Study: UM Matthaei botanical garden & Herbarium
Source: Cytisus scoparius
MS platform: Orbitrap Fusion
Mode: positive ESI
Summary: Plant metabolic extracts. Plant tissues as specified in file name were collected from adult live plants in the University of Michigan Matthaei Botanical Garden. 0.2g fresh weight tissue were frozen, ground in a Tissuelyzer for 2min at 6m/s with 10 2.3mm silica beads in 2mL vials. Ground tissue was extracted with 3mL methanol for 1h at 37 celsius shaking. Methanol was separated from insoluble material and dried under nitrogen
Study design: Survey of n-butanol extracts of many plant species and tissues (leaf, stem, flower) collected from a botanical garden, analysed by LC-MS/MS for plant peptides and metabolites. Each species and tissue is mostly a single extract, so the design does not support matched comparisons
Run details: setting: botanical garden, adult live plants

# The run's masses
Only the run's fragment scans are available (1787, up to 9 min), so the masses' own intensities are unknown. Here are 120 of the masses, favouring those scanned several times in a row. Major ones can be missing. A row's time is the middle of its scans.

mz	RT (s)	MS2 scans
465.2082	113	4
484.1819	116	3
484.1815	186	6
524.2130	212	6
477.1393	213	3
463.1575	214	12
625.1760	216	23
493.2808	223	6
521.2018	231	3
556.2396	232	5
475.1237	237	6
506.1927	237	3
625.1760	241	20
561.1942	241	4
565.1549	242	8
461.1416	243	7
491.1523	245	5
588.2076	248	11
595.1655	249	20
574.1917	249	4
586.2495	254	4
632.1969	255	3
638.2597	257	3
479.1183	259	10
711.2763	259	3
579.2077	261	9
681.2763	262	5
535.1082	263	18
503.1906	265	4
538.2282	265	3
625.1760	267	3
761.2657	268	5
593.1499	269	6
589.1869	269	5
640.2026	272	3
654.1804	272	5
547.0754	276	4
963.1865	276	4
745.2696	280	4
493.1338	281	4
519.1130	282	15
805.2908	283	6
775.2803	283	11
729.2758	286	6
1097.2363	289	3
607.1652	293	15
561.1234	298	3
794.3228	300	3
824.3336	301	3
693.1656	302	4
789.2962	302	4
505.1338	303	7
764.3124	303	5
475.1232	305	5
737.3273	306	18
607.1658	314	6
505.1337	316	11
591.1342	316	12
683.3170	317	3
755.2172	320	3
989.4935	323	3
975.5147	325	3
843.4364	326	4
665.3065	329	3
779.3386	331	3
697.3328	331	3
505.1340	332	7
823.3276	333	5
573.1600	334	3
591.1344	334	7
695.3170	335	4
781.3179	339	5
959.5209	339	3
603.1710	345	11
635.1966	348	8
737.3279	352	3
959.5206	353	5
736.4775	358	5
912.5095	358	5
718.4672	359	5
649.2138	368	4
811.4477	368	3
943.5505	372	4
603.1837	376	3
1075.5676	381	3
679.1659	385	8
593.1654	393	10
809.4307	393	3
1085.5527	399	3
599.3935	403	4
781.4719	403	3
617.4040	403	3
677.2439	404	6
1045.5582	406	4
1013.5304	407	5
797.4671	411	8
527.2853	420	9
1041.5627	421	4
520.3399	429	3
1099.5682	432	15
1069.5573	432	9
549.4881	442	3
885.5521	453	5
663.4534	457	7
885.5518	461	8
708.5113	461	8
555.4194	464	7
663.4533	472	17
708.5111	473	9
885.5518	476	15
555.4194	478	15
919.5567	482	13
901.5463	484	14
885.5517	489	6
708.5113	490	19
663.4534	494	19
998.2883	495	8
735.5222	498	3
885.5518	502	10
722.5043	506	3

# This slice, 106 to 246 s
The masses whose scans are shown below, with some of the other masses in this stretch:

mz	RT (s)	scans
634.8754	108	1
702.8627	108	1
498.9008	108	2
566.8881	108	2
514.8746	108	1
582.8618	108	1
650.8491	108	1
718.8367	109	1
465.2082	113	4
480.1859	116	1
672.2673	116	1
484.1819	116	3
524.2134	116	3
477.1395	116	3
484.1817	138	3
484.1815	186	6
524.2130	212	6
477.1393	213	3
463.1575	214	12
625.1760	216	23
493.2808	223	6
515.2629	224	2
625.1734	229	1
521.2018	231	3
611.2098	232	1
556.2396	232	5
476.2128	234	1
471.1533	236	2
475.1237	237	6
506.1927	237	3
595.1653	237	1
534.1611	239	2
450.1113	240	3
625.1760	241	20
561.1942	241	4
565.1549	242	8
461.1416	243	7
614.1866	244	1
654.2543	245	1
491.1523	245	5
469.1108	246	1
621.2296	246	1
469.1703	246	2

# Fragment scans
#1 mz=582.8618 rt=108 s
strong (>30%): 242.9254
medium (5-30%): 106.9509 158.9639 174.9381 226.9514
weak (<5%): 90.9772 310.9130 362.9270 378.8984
Reads as inorganic or metal-containing ion. Confidence 0.80.

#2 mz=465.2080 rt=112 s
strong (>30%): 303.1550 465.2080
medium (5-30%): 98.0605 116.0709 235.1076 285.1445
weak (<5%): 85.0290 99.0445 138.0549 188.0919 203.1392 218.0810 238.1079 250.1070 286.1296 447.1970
Tentatively COC1=C(NC(CCC(N)=O)COC2OC(CO)C(O)C(O)C2O)CC(O)(CO)CC1=O or a related isomer (C19H32N2O11, [M+H]+). Confidence 0.51.
Structure candidates for C19H32N2O11 [M+H]+, most likely first: COC1=C(NC(CCC(N)=O)COC2OC(CO)C(O)C(O)C2O)CC(O)(CO)CC1=O 0.38; COC1=C(NC(CCC(N)=O)COC2C(CO)OC(O)C(O)C2O)CC(O)(CO)CC1=O 0.18; COC1=C(NC(CO)CCC(N)=O)CC(CO)(OC2C(CO)OC(O)C(O)C2O)CC1=O 0.03; none of these 0.41
Peaks: 98.0605 C5H8NO+; 116.0709 C5H10NO2+; 218.0810 C12H12NO3+; 235.1076 C12H15N2O3+; 250.1070 C13H16NO4+; 285.1445 C13H21N2O5+; 303.1550 C13H23N2O6+; 465.2080 precursor

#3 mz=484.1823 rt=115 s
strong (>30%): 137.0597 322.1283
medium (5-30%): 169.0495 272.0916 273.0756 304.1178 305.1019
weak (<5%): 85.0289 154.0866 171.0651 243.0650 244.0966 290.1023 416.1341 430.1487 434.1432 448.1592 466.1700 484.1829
Likely formula C22H29NO11 ([M+H]+, ion C22H30NO11+). Confidence 0.89.
Peaks: 137.0597 C8H9O2+; 169.0495 C8H9O4+; 171.0651 C8H11O4+; 272.0916 C15H14NO4+; 273.0756 C15H13O5+; 290.1023 C15H16NO5+; 304.1178 C16H18NO5+; 305.1019 C16H17O6+; 322.1283 C16H20NO6+; 484.1829 precursor

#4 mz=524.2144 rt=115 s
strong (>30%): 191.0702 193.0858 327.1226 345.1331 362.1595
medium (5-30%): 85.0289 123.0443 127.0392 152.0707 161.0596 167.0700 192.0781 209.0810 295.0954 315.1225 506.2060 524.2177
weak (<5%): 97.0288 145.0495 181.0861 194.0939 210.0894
Likely formula C25H33NO11 ([M+H]+, ion C25H34NO11+). Confidence 0.86.
Peaks: 85.0289 C4H5O2+; 123.0443 C7H7O2+; 127.0392 C6H7O3+; 145.0495 C6H9O4+; 152.0707 C8H10NO2+; 161.0596 C10H9O2+; 167.0700 C9H11O3+; 181.0861 C10H13O3+; 191.0702 C11H11O3+; 192.0781 C11H12O3+•; 193.0858 C11H13O3+; 209.0810 C11H13O4+; 315.1225 C18H19O5+; 327.1226 C19H19O5+; 345.1331 C19H21O6+; 362.1595 C19H24NO6+; 524.2177 precursor

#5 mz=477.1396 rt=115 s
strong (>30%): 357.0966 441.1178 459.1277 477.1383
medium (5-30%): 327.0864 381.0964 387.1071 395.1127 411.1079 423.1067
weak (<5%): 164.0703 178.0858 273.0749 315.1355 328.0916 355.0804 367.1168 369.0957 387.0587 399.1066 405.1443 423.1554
Tentatively Orientin 7,3'-dimethyl ether, COc1cc(-c2cc(=O)c3c(O)cc(OC)c(C4OC(CO)C(O)C(O)C4O)c3o2)ccc1O or a related isomer (C23H24O11, [M+H]+). Confidence 0.52.
Peaks: 327.0864 C18H15O6+; 357.0966 C19H17O7+; 381.0964 C21H17O7+; 387.1071 C20H19O8+ (C3H6O3 lost); 395.1127 C22H19O7+; 411.1079 C22H19O8+; 423.1067 C23H19O8+ (3 H2O lost); 441.1178 C23H21O9+ (2 H2O lost); 459.1277 C23H23O10+ (H2O lost); 477.1383 precursor

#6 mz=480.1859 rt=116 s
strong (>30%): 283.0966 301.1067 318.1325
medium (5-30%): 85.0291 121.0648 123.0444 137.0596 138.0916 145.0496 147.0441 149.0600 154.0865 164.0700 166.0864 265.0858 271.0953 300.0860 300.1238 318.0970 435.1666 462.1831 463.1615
Precursor loses C6H10O5 to 318.1325. Ranked ion formulas (unconfirmed): C23H30NO10+ 0.89. The first would be C23H26O10 as [M+NH4]+. Assuming C23H30NO10+: fragment formulas: 463.1615 C23H27O10+, 435.1666 C22H27O9+, 318.1325 C17H20NO5+, 318.0970 C16H16NO6+, 301.1067 C17H17O5+, 300.1238 C17H18NO4+, 300.0860 C16H14NO5+, 283.0966 C17H15O4+, 271.0953 C16H15O4+, 166.0864 C9H12NO2+, 164.0700 C9H10NO2+, 154.0865 C8H12NO2+, 149.0600 C9H9O2+, 147.0441 C9H7O2+, 145.0496 C6H9O4+, 137.0596 C8H9O2+, 123.0444 C7H7O2+, 121.0648 C8H9O+, 85.0291 C4H5O2+. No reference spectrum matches.

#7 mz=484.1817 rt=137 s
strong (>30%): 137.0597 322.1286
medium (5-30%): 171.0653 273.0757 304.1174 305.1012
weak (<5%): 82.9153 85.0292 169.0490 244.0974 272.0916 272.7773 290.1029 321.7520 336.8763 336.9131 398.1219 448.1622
Likely formula C22H29NO11 ([M+H]+, ion C22H30NO11+). Confidence 0.88.
Peaks: 137.0597 C8H9O2+; 169.0490 C8H9O4+; 171.0653 C8H11O4+; 273.0757 C15H13O5+; 304.1174 C16H18NO5+; 305.1012 C16H17O6+; 322.1286 C16H20NO6+

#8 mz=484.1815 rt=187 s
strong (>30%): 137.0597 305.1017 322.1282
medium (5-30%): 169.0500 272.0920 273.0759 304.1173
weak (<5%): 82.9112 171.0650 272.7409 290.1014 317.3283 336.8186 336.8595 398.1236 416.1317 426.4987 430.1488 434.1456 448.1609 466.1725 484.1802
Likely formula C22H29NO11 ([M+H]+, ion C22H30NO11+). Confidence 0.87.
Peaks: 137.0597 C8H9O2+; 169.0500 C8H9O4+; 272.0920 C15H14NO4+; 273.0759 C15H13O5+; 304.1173 C16H18NO5+; 305.1017 C16H17O6+; 322.1282 C16H20NO6+; 484.1802 precursor

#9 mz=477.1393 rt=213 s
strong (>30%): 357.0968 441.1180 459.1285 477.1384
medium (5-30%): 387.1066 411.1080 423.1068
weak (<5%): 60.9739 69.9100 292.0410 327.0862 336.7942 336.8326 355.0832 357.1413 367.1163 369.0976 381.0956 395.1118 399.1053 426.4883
Tentatively Orientin 7,3'-dimethyl ether, COc1cc(-c2cc(=O)c3c(O)cc(OC)c(C4OC(CO)C(O)C(O)C4O)c3o2)ccc1O or a related isomer (C23H24O11, [M+H]+). Confidence 0.52.
Peaks: 327.0862 C18H15O6+; 357.0968 C19H17O7+; 381.0956 C21H17O7+; 387.1066 C20H19O8+ (C3H6O3 lost); 395.1118 C22H19O7+; 411.1080 C22H19O8+; 423.1068 C23H19O8+ (3 H2O lost); 441.1180 C23H21O9+ (2 H2O lost); 459.1285 C23H23O10+ (H2O lost); 477.1384 precursor

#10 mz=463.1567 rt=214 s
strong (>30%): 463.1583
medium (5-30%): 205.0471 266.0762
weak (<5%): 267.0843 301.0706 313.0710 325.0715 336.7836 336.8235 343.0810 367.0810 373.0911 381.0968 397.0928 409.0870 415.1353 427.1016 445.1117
Tentatively COc1cc(C(O)C(CO)Oc2c(OC)cc(C(O)C(O)CO)cc2OC)ccc1O or a related isomer (C21H28O10, [M+Na]+). Confidence 0.51.
Structure candidates for C21H28O10 [M+Na]+, most likely first: COc1cc(C(O)C(CO)Oc2c(OC)cc(C(O)C(O)CO)cc2OC)ccc1O 0.36; none of these 0.64
Peaks: 205.0471 C9H10NaO4+; 266.0762 C11H15NaO6+•; 267.0843 C11H16NaO6+; 343.0810 C18H15O7+; 415.1353 C20H24NaO8+ (CH4O2 lost); 463.1583 precursor

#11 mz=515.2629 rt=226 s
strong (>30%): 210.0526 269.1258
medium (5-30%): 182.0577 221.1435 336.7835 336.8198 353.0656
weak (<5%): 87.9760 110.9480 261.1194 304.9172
Ion formula probably C28H36N4NaO4+. Confidence 0.53.
Peaks: 182.0577 C10H9NNaO+; 210.0526 C11H9NNaO2+; 269.1258 C14H18N2NaO2+

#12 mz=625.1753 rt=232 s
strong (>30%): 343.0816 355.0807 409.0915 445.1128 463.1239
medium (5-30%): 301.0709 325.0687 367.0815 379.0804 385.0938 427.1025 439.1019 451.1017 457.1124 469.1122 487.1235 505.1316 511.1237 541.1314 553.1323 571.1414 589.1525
Composition C28H33O16+; not identified further. Confidence 1.00.
Peaks: 301.0709 C16H13O6+; 343.0816 C18H15O7+; 355.0807 C19H15O7+; 367.0815 C20H15O7+; 427.1025 C22H19O9+; 445.1128 C22H21O10+; 457.1124 C23H21O10+; 463.1239 C22H23O11+; 487.1235 C24H23O11+; 505.1316 C24H25O12+; 511.1237 C26H23O11+; 553.1323 C28H25O12+; 589.1525 C28H29O14+ (2 H2O lost)

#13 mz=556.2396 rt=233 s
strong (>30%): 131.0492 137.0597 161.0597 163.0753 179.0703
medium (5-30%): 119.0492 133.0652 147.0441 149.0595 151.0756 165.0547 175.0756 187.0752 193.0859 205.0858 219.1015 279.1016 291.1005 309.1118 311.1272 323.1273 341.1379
Tentatively COc1cc(C(OC2OC(CO)C(O)C(O)C2O)C(CO)Oc2ccc(C=CCO)cc2OC)ccc1O or a related isomer (C26H34O12, [M+NH4]+). Confidence 0.53.
Peaks: 119.0492 C8H7O+; 131.0492 C9H7O+; 133.0652 C9H9O+; 137.0597 C8H9O2+; 147.0441 C9H7O2+; 149.0595 C9H9O2+; 151.0756 C9H11O2+; 161.0597 C10H9O2+; 163.0753 C10H11O2+; 165.0547 C9H9O3+; 175.0756 C11H11O2+; 179.0703 C10H11O3+; 187.0752 C12H11O2+; 193.0859 C11H13O3+; 205.0858 C12H13O3+; 219.1015 C13H15O3+; 279.1016 C18H15O3+; 291.1005 C19H15O3+

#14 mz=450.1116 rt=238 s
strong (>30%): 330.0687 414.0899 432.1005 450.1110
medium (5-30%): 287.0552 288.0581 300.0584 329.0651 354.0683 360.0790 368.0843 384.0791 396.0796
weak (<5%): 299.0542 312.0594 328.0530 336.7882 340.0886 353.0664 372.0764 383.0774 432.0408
The ion is best explained as C21H14F2N7O3+.
Peaks: 300.0584 C15H8F2N3O2+; 340.0886 C18H12F2N3O2+; 354.0683 C18H10F2N3O3+ (C3H4N4 lost); 368.0843 C19H12F2N3O3+ (C2H2N4 lost); 414.0899 C21H10F2N7O+ (2 H2O lost); 432.1005 C21H12F2N7O2+ (H2O lost); 450.1110 precursor

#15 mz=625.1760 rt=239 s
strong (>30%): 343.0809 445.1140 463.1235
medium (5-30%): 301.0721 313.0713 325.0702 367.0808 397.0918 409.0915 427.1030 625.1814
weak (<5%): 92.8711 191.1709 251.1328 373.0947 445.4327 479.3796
Composition C28H33O16+; not identified further. Confidence 1.00.
Peaks: 301.0721 C16H13O6+; 313.0713 C17H13O6+; 325.0702 C18H13O6+; 343.0809 C18H15O7+; 367.0808 C20H15O7+; 397.0918 C21H17O8+; 427.1030 C22H19O9+; 445.1140 C22H21O10+; 463.1235 C22H23O11+; 625.1814 precursor

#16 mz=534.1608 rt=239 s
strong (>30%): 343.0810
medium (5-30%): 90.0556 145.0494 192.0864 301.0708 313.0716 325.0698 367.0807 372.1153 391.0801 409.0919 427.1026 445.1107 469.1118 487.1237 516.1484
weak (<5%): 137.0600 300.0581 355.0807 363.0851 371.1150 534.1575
Composition C25H28NO12+; not identified further. Confidence 0.98. Likely class: Flavonoids.
Peaks: 90.0556 C3H8NO2+; 145.0494 C6H9O4+; 192.0864 C7H14NO5+; 301.0708 C16H13O6+; 313.0716 C17H13O6+; 325.0698 C18H13O6+; 343.0810 C18H15O7+; 367.0807 C20H15O7+; 391.0801 C22H15O7+; 409.0919 C22H17O8+; 427.1026 C22H19O9+; 469.1118 C24H21O10+; 487.1237 C24H23O11+ (CH5NO lost); 516.1484 C25H26NO11+ (H2O lost); 534.1575 precursor

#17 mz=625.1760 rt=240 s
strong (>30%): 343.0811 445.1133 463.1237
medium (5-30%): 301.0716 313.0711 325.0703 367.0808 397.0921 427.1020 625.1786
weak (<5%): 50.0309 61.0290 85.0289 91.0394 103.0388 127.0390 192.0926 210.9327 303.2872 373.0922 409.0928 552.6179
Composition C28H33O16+; not identified further. Confidence 1.00.
Peaks: 301.0716 C16H13O6+; 313.0711 C17H13O6+; 325.0703 C18H13O6+; 343.0811 C18H15O7+; 367.0808 C20H15O7+; 397.0921 C21H17O8+; 427.1020 C22H19O9+; 445.1133 C22H21O10+; 463.1237 C22H23O11+; 625.1786 precursor

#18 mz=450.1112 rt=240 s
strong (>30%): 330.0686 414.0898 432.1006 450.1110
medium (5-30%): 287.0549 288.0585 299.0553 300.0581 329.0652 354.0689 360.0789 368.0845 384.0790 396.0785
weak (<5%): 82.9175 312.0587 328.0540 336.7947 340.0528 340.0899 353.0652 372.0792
Level 4: C21H14F2N7O3+.
Peaks: 288.0585 C14H8F2N3O2+; 312.0587 C16H8F2N3O2+; 340.0899 C18H12F2N3O2+; 354.0689 C18H10F2N3O3+ (C3H4N4 lost); 368.0845 C19H12F2N3O3+ (C2H2N4 lost); 414.0898 C21H10F2N7O+ (2 H2O lost); 432.1006 C21H12F2N7O2+ (H2O lost); 450.1110 precursor

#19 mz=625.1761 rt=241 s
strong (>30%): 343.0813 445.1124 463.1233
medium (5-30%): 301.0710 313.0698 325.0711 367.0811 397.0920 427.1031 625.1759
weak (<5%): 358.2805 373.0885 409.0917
Composition C28H33O16+; not identified further. Confidence 1.00.
Peaks: 301.0710 C16H13O6+; 313.0698 C17H13O6+; 325.0711 C18H13O6+; 343.0813 C18H15O7+; 367.0811 C20H15O7+; 397.0920 C21H17O8+; 427.1031 C22H19O9+; 445.1124 C22H21O10+; 463.1233 C22H23O11+; 625.1759 precursor

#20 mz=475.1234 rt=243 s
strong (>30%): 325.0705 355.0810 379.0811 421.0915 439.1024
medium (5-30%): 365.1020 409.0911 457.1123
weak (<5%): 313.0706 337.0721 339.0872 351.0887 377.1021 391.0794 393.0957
Composition C23H23O11+; not identified further. Confidence 0.99.
Peaks: 325.0705 C18H13O6+; 355.0810 C19H15O7+; 365.1020 C21H17O6+; 379.0811 C21H15O7+; 393.0957 C22H17O7+; 409.0911 C22H17O8+; 421.0915 C23H17O8+ (3 H2O lost); 439.1024 C23H19O9+ (2 H2O lost); 457.1123 C23H21O10+ (H2O lost)

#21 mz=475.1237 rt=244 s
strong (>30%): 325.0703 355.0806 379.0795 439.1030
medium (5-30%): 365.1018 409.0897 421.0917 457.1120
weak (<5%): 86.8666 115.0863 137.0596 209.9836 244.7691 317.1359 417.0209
Likely formula C23H22O11 ([M+H]+, ion C23H23O11+). Confidence 0.97.
Peaks: 137.0596 C8H9O2+; 325.0703 C18H13O6+; 355.0806 C19H15O7+; 365.1018 C21H17O6+; 379.0795 C21H15O7+; 421.0917 C23H17O8+ (3 H2O lost); 439.1030 C23H19O9+ (2 H2O lost); 457.1120 C23H21O10+ (H2O lost)

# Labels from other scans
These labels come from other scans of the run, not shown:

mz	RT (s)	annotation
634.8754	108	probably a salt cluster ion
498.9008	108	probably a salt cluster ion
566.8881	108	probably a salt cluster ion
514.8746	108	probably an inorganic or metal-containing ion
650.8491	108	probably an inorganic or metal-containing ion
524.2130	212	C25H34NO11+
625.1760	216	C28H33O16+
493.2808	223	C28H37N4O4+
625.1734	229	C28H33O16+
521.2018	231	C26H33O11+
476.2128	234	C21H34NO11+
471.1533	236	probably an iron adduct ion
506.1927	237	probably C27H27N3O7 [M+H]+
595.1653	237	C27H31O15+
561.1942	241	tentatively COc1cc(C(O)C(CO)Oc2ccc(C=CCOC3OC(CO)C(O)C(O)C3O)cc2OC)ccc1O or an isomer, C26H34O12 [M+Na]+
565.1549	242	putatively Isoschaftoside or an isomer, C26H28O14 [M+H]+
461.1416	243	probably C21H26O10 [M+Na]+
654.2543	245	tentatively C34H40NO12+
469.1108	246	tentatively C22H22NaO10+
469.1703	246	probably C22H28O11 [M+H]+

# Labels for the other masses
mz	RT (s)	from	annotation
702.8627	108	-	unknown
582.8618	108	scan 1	probably an inorganic or metal-containing ion
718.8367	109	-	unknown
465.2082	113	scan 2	tentatively COC1=C(NC(CCC(N)=O)COC2OC(CO)C(O)C(O)C2O)CC(O)(CO)CC1=O or an isomer, C19H32N2O11 [M+H]+
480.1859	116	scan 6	unknown
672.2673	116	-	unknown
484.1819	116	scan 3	probably C22H29NO11 [M+H]+
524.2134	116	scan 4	probably C25H33NO11 [M+H]+
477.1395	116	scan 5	tentatively Orientin 7,3'-dimethyl ether or an isomer, C23H24O11 [M+H]+
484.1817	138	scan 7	probably C22H29NO11 [M+H]+
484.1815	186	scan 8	probably C22H29NO11 [M+H]+
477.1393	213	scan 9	tentatively Orientin 7,3'-dimethyl ether or an isomer, C23H24O11 [M+H]+
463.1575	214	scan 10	tentatively COc1cc(C(O)C(CO)Oc2c(OC)cc(C(O)C(O)CO)cc2OC)ccc1O or an isomer, C21H28O10 [M+Na]+
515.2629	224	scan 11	tentatively C28H36N4NaO4+
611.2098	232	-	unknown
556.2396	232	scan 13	tentatively COc1cc(C(OC2OC(CO)C(O)C(O)C2O)C(CO)Oc2ccc(C=CCO)cc2OC)ccc1O or an isomer, C26H34O12 [M+NH4]+
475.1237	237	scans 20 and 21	probably C23H22O11 [M+H]+
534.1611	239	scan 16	C25H28NO12+
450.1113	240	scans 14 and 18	C21H14F2N7O3+
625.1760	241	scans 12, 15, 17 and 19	C28H33O16+
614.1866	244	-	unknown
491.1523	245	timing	probably [M+Na]+ of the molecule that gives 469.1703 (C22H28O11)
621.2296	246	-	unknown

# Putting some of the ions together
- At 246 s, 2 masses probably come from one molecule, C22H28O11: 469.1703 [M+H]+ and 491.1523 [M+Na]+.